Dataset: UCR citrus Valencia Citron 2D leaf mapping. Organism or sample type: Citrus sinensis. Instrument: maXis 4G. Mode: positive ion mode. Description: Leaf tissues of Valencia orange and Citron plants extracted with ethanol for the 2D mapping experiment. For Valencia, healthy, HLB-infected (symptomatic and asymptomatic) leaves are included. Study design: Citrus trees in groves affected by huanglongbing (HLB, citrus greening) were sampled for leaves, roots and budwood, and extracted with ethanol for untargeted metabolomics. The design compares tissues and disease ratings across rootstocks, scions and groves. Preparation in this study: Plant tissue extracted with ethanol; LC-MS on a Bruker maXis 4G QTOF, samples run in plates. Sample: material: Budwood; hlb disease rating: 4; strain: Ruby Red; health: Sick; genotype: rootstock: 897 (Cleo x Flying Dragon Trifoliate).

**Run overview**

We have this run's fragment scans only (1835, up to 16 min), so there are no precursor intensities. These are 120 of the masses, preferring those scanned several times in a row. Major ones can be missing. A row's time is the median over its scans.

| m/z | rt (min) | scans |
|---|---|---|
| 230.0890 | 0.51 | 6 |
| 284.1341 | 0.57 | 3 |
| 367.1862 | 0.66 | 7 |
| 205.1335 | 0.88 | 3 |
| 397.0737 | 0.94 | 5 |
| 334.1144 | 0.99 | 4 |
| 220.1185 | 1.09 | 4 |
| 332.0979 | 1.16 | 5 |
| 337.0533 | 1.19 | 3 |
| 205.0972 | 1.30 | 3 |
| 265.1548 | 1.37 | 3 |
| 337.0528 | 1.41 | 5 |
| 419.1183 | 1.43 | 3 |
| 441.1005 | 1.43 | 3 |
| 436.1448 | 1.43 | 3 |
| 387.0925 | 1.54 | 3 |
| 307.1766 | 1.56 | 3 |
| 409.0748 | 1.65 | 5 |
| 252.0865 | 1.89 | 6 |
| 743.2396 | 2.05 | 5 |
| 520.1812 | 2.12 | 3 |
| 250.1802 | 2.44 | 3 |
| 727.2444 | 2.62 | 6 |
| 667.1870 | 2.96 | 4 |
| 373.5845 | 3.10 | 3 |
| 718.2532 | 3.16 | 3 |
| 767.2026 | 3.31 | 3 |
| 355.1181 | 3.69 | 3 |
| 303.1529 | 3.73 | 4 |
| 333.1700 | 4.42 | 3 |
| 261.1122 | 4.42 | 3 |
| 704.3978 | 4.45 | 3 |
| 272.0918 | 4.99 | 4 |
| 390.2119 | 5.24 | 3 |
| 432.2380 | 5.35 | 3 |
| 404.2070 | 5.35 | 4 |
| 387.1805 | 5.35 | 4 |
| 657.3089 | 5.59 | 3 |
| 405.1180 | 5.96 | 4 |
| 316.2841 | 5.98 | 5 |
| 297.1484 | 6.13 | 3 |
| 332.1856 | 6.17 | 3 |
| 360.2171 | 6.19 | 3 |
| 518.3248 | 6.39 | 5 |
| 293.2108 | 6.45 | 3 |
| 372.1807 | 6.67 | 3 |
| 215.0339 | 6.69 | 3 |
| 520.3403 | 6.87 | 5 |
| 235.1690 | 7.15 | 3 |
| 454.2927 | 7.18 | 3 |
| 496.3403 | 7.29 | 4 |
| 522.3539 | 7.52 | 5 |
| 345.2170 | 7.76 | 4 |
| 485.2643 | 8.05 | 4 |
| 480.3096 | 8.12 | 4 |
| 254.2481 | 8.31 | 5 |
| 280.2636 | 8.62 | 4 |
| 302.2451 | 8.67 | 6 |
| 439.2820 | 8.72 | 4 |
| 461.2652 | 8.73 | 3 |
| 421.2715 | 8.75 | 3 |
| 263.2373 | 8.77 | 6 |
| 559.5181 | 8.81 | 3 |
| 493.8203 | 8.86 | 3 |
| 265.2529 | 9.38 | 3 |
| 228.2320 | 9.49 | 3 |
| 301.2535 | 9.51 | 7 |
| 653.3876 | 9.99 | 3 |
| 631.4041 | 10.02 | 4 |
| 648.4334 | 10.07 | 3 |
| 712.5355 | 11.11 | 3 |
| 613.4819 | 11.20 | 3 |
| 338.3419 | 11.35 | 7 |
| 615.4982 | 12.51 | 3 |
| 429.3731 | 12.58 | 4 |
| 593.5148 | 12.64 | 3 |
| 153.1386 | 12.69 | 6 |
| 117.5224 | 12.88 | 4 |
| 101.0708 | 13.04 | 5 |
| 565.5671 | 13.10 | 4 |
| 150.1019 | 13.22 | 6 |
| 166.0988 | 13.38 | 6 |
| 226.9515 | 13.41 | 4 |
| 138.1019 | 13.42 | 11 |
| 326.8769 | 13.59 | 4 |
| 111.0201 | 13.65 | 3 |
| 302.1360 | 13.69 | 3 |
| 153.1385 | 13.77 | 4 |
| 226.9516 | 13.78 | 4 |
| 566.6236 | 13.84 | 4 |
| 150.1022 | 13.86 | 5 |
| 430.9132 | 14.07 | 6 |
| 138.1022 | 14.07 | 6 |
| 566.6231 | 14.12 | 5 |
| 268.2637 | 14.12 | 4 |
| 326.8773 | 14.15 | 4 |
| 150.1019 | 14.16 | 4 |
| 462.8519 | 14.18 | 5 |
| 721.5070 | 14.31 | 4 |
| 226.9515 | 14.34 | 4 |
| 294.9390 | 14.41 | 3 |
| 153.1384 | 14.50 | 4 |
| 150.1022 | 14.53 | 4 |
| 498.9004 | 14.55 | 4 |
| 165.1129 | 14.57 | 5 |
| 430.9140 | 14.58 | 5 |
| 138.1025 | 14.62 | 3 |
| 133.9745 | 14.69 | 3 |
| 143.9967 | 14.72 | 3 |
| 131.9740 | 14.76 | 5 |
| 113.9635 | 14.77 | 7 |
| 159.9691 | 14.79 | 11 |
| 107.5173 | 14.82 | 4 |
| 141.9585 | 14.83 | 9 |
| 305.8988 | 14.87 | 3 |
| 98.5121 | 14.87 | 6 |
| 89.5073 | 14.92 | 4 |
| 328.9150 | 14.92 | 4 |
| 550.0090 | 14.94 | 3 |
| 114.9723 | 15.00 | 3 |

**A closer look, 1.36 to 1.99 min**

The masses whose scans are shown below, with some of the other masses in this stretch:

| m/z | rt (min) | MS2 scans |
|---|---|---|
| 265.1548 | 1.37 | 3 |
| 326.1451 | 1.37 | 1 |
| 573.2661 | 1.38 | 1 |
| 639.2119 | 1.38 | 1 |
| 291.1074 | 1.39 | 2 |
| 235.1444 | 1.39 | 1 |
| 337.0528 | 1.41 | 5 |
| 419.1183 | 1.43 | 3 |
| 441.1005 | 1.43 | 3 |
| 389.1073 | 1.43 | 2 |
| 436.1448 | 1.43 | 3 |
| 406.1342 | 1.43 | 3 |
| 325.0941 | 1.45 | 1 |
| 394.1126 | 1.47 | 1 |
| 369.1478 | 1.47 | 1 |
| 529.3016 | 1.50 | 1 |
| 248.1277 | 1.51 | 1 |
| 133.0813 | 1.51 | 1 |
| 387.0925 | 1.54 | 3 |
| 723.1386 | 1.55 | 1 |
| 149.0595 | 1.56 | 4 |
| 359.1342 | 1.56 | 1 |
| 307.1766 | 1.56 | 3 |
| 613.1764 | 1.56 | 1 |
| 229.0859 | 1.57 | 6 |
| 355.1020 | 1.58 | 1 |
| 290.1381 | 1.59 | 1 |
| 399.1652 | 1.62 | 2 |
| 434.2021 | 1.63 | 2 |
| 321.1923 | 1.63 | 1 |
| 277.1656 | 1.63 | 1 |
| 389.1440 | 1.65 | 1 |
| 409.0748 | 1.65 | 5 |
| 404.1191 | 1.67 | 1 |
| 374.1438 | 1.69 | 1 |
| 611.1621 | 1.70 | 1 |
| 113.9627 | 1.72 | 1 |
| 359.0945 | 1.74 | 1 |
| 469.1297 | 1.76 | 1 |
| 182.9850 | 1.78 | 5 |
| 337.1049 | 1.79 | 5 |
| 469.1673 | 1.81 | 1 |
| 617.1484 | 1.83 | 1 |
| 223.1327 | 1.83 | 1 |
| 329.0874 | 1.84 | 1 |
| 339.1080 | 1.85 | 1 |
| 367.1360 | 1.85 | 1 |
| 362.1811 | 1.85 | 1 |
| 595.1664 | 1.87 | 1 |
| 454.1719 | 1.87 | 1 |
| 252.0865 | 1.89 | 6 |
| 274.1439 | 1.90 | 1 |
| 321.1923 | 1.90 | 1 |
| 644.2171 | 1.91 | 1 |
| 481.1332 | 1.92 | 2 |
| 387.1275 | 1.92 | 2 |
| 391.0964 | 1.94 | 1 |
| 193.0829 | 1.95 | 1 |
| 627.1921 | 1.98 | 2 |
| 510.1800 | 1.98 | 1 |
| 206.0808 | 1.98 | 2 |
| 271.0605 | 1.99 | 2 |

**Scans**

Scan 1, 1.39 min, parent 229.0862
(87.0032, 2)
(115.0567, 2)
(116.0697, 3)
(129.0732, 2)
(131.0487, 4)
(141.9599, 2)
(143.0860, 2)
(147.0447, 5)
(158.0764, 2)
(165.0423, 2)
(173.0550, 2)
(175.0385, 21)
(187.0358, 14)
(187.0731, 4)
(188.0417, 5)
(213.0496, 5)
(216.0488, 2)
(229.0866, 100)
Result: The ion is C14H13O3+.

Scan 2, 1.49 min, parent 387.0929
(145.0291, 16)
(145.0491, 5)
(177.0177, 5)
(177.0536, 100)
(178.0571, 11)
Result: [M+H]+ of C16H18O11; best candidate, uncertain: O-Feruloylgalactaric acid, COc1cc(C=CC(=O)OC(C(=O)O)C(O)C(O)C(O)C(=O)O)ccc1O. This ion alone may not settle the call.
Assigned peaks: 177.0536 C10H9O3+; 177.0177 C9H5O4+; 145.0491 C6H9O4+; 145.0291 C9H5O2+

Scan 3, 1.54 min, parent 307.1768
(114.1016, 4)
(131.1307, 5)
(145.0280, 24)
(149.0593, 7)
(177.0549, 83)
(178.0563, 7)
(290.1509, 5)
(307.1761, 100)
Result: Likely Feruloyl agmatine, COc1cc(C=CC(=O)NCCCCNC(=N)N)ccc1O (C15H22N4O3, [M+H]+). Class: Cinnamic acids and derivatives.
Candidates for C15H22N4O3 [M+H]+, with the chance of each: Feruloyl agmatine, COc1cc(C=CC(=O)NCCCCNC(=N)N)ccc1O, p=0.83; something else, p=0.17
Assigned peaks: 307.1761 C15H23N4O3+ precursor; 177.0549 C10H9O3+ feruloyl acylium; 149.0593 C9H9O2+; 145.0280 C9H5O2+; 114.1016 C5H12N3+

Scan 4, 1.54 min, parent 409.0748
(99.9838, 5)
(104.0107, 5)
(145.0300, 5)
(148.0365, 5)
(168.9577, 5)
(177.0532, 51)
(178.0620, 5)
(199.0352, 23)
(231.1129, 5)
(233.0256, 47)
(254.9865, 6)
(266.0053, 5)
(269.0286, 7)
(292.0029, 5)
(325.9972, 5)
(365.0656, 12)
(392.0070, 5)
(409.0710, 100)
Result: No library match. No formula scored well.

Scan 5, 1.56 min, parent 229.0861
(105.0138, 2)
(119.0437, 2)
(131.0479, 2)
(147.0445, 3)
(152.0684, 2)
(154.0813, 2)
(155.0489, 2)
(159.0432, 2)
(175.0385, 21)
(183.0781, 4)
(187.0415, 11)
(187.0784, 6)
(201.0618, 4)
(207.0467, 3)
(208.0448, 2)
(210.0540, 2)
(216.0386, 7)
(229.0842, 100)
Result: The ion is C14H13O3+.

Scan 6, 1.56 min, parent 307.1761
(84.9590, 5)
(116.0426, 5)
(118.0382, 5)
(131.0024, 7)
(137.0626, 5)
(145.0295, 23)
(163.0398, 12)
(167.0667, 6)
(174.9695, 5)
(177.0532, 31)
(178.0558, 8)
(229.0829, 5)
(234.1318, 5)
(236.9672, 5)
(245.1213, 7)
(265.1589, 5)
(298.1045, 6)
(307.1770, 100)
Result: The ion is C15H23N4O3+. A better scan would help confirm this.

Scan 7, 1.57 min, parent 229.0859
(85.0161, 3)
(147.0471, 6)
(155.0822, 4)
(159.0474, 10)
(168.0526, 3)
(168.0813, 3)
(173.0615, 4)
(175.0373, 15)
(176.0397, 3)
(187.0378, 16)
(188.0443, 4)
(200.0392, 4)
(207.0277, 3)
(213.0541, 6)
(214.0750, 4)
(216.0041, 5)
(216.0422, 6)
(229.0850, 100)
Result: Best ion formula, uncertain: C14H13O3+.

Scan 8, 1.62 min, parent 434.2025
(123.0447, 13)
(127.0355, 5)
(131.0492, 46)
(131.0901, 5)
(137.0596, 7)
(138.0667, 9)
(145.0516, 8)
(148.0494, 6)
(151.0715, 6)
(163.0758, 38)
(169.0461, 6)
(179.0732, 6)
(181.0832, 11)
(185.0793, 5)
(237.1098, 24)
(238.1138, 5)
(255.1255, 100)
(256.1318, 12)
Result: Best ion formula, uncertain: C19H32NO10+.
Assigned peaks: 255.1255 C16H17NO2+•; 163.0758 C10H11O2+; 137.0596 C8H9O2+; 131.0492 C9H7O+; 123.0447 C7H7O2+

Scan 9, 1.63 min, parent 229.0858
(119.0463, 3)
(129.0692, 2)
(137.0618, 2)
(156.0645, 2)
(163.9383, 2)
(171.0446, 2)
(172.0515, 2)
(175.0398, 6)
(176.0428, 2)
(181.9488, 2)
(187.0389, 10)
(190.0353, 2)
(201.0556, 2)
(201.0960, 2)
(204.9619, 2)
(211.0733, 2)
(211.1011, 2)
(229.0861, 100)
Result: The ion is C14H13O3+.

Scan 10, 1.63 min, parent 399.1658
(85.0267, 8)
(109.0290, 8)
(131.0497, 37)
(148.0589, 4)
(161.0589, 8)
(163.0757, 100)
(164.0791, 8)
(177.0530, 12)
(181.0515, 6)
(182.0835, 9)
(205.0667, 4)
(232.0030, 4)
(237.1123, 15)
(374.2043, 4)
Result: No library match. Candidate ion formulas, none certain: C20H23N4O5+, score 0.46. Neutral losses: C6H10O5 to 237.1123.

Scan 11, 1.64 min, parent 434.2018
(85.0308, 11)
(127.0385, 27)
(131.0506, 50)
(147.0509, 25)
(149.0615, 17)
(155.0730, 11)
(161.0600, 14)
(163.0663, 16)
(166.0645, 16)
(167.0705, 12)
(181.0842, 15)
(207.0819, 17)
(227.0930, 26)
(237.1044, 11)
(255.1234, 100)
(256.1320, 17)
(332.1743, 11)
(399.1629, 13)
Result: Best ion formula, uncertain: C19H32NO10+.
Assigned peaks: 399.1629 C19H27O9+ (loss of H2O + NH3); 256.1320 C16H18NO2+; 255.1234 C13H19O5+; 227.0930 C14H13NO2+•; 167.0705 C9H11O3+; 166.0645 C12H8N+; 161.0600 C10H9O2+; 155.0730 C11H9N+•; 127.0385 C6H7O3+

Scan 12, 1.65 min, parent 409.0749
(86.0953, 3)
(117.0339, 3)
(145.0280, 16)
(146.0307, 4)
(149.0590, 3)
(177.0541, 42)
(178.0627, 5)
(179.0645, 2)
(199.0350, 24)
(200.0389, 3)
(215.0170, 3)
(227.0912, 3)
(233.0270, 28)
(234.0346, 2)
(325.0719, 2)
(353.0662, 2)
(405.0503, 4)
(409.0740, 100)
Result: Likely O-Feruloylgalactaric acid, COc1cc(C=CC(=O)OC(C(=O)O)C(O)C(O)C(O)C(=O)O)ccc1O (C16H18O11, [M+Na]+). Class: Organooxygen compounds.
Candidates for C16H18O11 [M+Na]+, with the chance of each: O-Feruloylgalactaric acid, COc1cc(C=CC(=O)OC(C(=O)O)C(O)C(O)C(O)C(=O)O)ccc1O, p=0.82; something else, p=0.18
Assigned peaks: 409.0740 C16H18NaO11+ precursor; 233.0270 C6H10NaO8+; 227.0912 C11H15O5+; 178.0627 C10H10O3+•; 177.0541 C10H9O3+ feruloyl acylium; 149.0590 C9H9O2+; 145.0280 C9H5O2+; 117.0339 C8H5O+

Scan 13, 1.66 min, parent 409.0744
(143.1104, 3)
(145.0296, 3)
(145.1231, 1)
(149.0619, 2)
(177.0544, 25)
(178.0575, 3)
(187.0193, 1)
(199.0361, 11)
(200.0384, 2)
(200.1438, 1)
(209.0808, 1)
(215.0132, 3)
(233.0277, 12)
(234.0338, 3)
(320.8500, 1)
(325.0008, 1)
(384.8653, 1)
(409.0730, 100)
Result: [M+Na]+ of C16H18O11; probably O-Feruloylgalactaric acid, COc1cc(C=CC(=O)OC(C(=O)O)C(O)C(O)C(O)C(=O)O)ccc1O or a near isomer. A better scan would help confirm this.
Candidates for C16H18O11 [M+Na]+, with the chance of each: O-Feruloylgalactaric acid, COc1cc(C=CC(=O)OC(C(=O)O)C(O)C(O)C(O)C(=O)O)ccc1O, p=0.47; something else, p=0.53
Assigned peaks: 409.0730 C16H18NaO11+ precursor; 209.0808 C11H13O4+; 199.0361 C10H8NaO3+; 177.0544 C10H9O3+

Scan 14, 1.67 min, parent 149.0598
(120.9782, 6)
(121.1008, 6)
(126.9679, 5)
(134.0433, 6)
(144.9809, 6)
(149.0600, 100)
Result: Best ion formula, uncertain: C9H9O2+.

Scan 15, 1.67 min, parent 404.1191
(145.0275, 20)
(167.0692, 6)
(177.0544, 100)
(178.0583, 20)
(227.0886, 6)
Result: Comes out with scan 12, and together they fit one molecule, C16H18O11, as [M+Na]+ there and [M+NH4]+ here. [M+NH4]+ of C16H18O11; probably O-Feruloylgalactaric acid, COc1cc(C=CC(=O)OC(C(=O)O)C(O)C(O)C(O)C(=O)O)ccc1O or a near isomer. This ion alone may not settle the call.
Assigned peaks: 177.0544 C10H9O3+; 167.0692 C9H11O3+; 145.0275 C9H5O2+

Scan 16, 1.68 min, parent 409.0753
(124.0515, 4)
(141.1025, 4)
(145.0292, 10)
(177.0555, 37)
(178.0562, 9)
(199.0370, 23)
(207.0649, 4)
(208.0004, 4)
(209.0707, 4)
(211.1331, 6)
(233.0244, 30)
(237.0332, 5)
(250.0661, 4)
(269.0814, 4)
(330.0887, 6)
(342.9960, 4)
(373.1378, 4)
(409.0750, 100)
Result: The ion is C16H18NaO11+. A better scan would help confirm this.

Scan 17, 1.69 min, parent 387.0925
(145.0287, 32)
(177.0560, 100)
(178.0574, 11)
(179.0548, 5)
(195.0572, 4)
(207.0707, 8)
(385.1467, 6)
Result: The ion is C16H19O11+. A better scan would help confirm this.

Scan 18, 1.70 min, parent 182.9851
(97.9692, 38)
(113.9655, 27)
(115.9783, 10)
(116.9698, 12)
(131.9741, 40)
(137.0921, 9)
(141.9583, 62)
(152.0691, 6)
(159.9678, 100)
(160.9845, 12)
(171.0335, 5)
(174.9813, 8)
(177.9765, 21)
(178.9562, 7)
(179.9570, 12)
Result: Likely inorganic or metal-containing ion.

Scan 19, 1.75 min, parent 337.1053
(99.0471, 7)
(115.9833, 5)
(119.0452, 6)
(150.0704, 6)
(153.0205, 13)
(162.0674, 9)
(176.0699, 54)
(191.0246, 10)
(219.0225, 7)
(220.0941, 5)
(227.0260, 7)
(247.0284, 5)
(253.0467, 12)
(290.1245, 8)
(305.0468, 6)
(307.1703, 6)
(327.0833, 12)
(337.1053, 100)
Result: Best ion formula, uncertain: C18H18NaO5+. A better scan would help confirm this.

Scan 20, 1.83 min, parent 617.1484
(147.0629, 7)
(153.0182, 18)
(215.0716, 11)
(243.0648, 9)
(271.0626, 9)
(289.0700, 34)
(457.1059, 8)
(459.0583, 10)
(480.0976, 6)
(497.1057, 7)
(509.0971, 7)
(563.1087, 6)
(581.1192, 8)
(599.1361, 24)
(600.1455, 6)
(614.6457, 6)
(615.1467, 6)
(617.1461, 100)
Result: [M+Na]+ of C27H30O15; best candidate, uncertain: Vicenin 2, O=c1cc(-c2ccc(O)cc2)oc2c(C3OC(CO)C(O)C(O)C3O)c(O)c(C3OC(CO)C(O)C(O)C3O)c(O)c12. Class: Flavonoids. A better scan would help confirm this.
Candidates for C27H30O15 [M+Na]+, with the chance of each: Vicenin 2, O=c1cc(-c2ccc(O)cc2)oc2c(C3OC(CO)C(O)C(O)C3O)c(O)c(C3OC(CO)C(O)C(O)C3O)c(O)c12, p=0.56; something else, p=0.44
Assigned peaks: 617.1461 C27H30NaO15+ precursor; 600.1455 C27H29NaO14+•; 599.1361 C27H28NaO14+ (loss of H2O); 289.0700 C15H13O6+; 243.0648 C14H11O4+; 153.0182 C7H5O4+

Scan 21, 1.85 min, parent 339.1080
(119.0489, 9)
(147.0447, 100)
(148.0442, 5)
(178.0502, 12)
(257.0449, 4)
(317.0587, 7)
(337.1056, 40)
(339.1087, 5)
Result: Tentatively 4-P-Coumaroylquinic acid, O=C(C=Cc1ccc(O)cc1)OC1C(O)CC(O)(C(=O)O)CC1O or a related isomer (C16H18O8, [M+H]+).
Assigned peaks: 257.0449 C14H9O5+; 147.0447 C9H7O2+; 119.0489 C8H7O+

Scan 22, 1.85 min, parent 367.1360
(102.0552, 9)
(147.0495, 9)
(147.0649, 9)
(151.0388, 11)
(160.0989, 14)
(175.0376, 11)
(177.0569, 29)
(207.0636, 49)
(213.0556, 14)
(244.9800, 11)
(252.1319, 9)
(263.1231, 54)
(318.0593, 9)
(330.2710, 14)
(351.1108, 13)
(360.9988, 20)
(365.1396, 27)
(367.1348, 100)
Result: Best ion formula, uncertain: C16H24NaO8+.

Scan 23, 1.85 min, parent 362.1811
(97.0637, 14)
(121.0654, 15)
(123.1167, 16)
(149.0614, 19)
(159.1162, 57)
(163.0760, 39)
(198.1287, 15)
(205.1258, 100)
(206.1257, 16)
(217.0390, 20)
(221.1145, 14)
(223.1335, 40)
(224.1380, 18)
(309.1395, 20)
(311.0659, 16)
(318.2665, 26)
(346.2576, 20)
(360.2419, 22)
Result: The ion is C16H28NO8+. A better scan would help confirm this.

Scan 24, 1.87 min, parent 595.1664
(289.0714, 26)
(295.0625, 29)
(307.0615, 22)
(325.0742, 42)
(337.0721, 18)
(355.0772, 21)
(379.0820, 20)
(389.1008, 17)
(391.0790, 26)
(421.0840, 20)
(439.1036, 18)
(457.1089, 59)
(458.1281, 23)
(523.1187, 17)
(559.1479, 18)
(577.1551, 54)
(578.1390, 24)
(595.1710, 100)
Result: Comes out with scan 20, and the two masses fit one molecule, C27H30O15, as [M+Na]+ there and [M+H]+ here. Going by this scan only: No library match. Candidate ion formulas, none certain: C29H31N4O6S2+, score 0.16. Neutral losses: NH3 to 578.1390, H2O to 577.1551.

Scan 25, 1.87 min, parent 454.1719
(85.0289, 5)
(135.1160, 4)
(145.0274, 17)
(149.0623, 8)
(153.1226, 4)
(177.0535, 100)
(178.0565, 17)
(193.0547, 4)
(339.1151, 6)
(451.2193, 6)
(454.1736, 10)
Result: The ion is C21H28NO10+. A better scan would help confirm this.
Assigned peaks: 454.1736 C21H28NO10+ precursor; 177.0535 C10H9O3+; 145.0274 C9H5O2+; 135.1160 C10H15+; 85.0289 C4H5O2+

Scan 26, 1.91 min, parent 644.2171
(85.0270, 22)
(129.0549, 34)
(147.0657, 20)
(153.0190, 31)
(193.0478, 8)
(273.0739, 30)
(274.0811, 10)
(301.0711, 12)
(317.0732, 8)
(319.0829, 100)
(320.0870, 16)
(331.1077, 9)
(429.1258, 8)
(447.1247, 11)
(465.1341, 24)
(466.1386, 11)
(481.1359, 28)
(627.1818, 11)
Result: The ion is C28H38NO16+. Class: Flavonoids.
Assigned peaks: 481.1359 C25H23NO9+•; 319.0829 C19H13NO4+•; 301.0711 C16H13O6+; 153.0190 C7H5O4+; 147.0657 C6H11O4+; 129.0549 C6H9O3+

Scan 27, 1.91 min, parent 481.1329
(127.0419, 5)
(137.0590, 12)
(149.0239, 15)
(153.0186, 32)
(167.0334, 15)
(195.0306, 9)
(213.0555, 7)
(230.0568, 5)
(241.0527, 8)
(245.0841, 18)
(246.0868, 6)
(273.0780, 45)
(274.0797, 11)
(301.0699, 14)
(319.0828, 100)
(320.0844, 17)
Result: Best ion formula, uncertain: C22H25O12+. A better scan would help confirm this.

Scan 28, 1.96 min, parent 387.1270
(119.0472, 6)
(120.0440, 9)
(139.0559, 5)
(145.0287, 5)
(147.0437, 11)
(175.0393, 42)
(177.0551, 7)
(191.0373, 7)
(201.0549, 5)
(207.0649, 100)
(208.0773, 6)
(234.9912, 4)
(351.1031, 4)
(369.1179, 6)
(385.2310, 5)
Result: C17H23O10+; most likely C17H22O10 as [M+H]+. No structure assigned. Class: Cinnamic acids and derivatives.
Candidates for C17H22O10 [M+H]+, with the chance of each: COc1cc(C=CC(=O)OCC2OC(O)C(O)C(O)C2O)cc(OC)c1O, p=0.11; Sinapoylhexoside, COc1cc(C=CC(=O)OC2OC(CO)C(O)C(O)C2O)cc(OC)c1O, p=0.10; something else, p=0.79
Assigned peaks: 369.1179 C17H21O9+ (loss of H2O); 207.0649 C11H11O4+; 201.0549 C12H9O3+; 177.0551 C10H9O3+; 175.0393 C10H7O3+; 147.0437 C9H7O2+; 145.0287 C9H5O2+

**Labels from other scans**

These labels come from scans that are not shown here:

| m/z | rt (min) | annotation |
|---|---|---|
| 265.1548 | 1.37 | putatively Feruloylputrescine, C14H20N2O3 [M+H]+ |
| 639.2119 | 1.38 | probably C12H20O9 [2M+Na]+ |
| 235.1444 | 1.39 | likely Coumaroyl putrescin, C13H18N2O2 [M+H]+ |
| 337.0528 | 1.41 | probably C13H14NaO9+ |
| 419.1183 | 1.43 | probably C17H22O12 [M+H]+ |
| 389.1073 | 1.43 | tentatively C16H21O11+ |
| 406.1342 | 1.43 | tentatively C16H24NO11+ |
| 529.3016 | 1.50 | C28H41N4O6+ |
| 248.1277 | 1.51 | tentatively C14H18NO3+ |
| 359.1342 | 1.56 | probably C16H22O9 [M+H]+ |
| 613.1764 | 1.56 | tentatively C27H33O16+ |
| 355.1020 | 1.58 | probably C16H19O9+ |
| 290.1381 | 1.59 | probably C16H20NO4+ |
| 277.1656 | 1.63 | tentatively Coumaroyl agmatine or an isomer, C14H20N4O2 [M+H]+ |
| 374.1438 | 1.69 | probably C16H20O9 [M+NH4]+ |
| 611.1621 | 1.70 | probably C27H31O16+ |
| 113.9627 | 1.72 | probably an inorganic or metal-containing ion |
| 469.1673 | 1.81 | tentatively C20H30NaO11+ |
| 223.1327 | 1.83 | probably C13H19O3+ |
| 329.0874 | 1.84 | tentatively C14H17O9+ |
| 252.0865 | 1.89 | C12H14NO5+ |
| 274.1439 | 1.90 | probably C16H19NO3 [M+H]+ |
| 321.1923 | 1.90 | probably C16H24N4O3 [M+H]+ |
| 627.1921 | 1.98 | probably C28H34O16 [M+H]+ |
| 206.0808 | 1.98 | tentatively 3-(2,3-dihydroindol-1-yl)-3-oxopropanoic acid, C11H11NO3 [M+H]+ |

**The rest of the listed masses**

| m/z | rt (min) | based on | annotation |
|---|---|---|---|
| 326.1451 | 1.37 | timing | probably [M+NH4]+ of the molecule that gives 639.2119 (C12H20O9) |
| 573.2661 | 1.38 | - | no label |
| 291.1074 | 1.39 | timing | probably [M+H-H2O]+ of the molecule that gives 639.2119 (C12H20O9) |
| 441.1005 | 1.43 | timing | probably [M+Na]+ of the molecule that gives 419.1183 (C17H22O12) |
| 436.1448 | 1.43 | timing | probably [M+NH4]+ of the molecule that gives 419.1183 (C17H22O12) |
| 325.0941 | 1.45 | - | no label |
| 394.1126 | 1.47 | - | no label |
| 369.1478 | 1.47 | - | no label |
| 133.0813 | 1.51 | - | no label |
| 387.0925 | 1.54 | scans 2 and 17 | tentatively O-Feruloylgalactaric acid, C16H18O11 [M+H]+ |
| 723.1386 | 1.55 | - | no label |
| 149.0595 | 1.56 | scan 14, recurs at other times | tentatively C9H9O2+ (perhaps background, or a peak's tail) |
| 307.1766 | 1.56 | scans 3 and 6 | likely Feruloyl agmatine, C15H22N4O3 [M+H]+ |
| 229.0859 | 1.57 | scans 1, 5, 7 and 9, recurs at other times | probably C14H13O3+ (perhaps background, or a peak's tail) |
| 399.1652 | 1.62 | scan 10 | no label |
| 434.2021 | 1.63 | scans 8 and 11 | tentatively C19H32NO10+ |
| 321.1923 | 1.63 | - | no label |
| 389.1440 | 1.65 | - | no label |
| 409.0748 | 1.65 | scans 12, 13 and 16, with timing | probably [M+Na]+ of the molecule that gives 404.1191 (likely O-Feruloylgalactaric acid or an isomer) |
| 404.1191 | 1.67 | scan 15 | likely O-Feruloylgalactaric acid or an isomer, C16H18O11 [M+NH4]+ |
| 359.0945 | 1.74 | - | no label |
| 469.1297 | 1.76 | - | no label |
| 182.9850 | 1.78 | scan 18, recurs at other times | probably an inorganic or metal-containing ion (perhaps background, or a peak's tail) |
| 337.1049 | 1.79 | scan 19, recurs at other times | tentatively C18H18NaO5+ (perhaps background, or a peak's tail) |
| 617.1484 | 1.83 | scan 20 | tentatively Vicenin 2, C27H30O15 [M+Na]+ |
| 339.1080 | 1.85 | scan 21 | tentatively 4-P-Coumaroylquinic acid or an isomer, C16H18O8 [M+H]+ |
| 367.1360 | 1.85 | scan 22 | tentatively C16H24NaO8+ |
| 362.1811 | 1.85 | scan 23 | probably C16H28NO8+ |
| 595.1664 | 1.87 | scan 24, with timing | probably [M+H]+ of the molecule that gives 617.1484 (tentatively Vicenin 2) |
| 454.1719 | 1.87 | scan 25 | probably C21H28NO10+ |
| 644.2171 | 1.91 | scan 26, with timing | probably [M+NH4]+ of the molecule that gives 627.1921 (C28H34O16) |
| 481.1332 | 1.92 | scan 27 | tentatively C22H25O12+ |
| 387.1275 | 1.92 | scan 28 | probably C17H22O10 [M+H]+ |
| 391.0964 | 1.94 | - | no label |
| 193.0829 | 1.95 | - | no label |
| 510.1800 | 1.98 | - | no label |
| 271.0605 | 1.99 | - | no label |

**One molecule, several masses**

- At 1.38 min, 3 masses probably come from one molecule, C12H20O9: 639.2119 [2M+Na]+, 326.1451 [M+NH4]+ and 291.1074 [M+H-H2O]+.
- At 1.43 min, 3 masses probably come from one molecule, C17H22O12: 419.1183 [M+H]+, 441.1005 [M+Na]+ and 436.1448 [M+NH4]+.
- At 1.67 min, 2 masses probably come from one molecule, likely O-Feruloylgalactaric acid or an isomer (C16H18O11): 404.1191 [M+NH4]+ and 409.0748 [M+Na]+.
- At 1.83 min, 2 masses probably come from one molecule, tentatively Vicenin 2 (C27H30O15): 617.1484 [M+Na]+ and 595.1664 [M+H]+.
- At 1.98 min, 2 masses probably come from one molecule, C28H34O16: 627.1921 [M+H]+ and 644.2171 [M+NH4]+.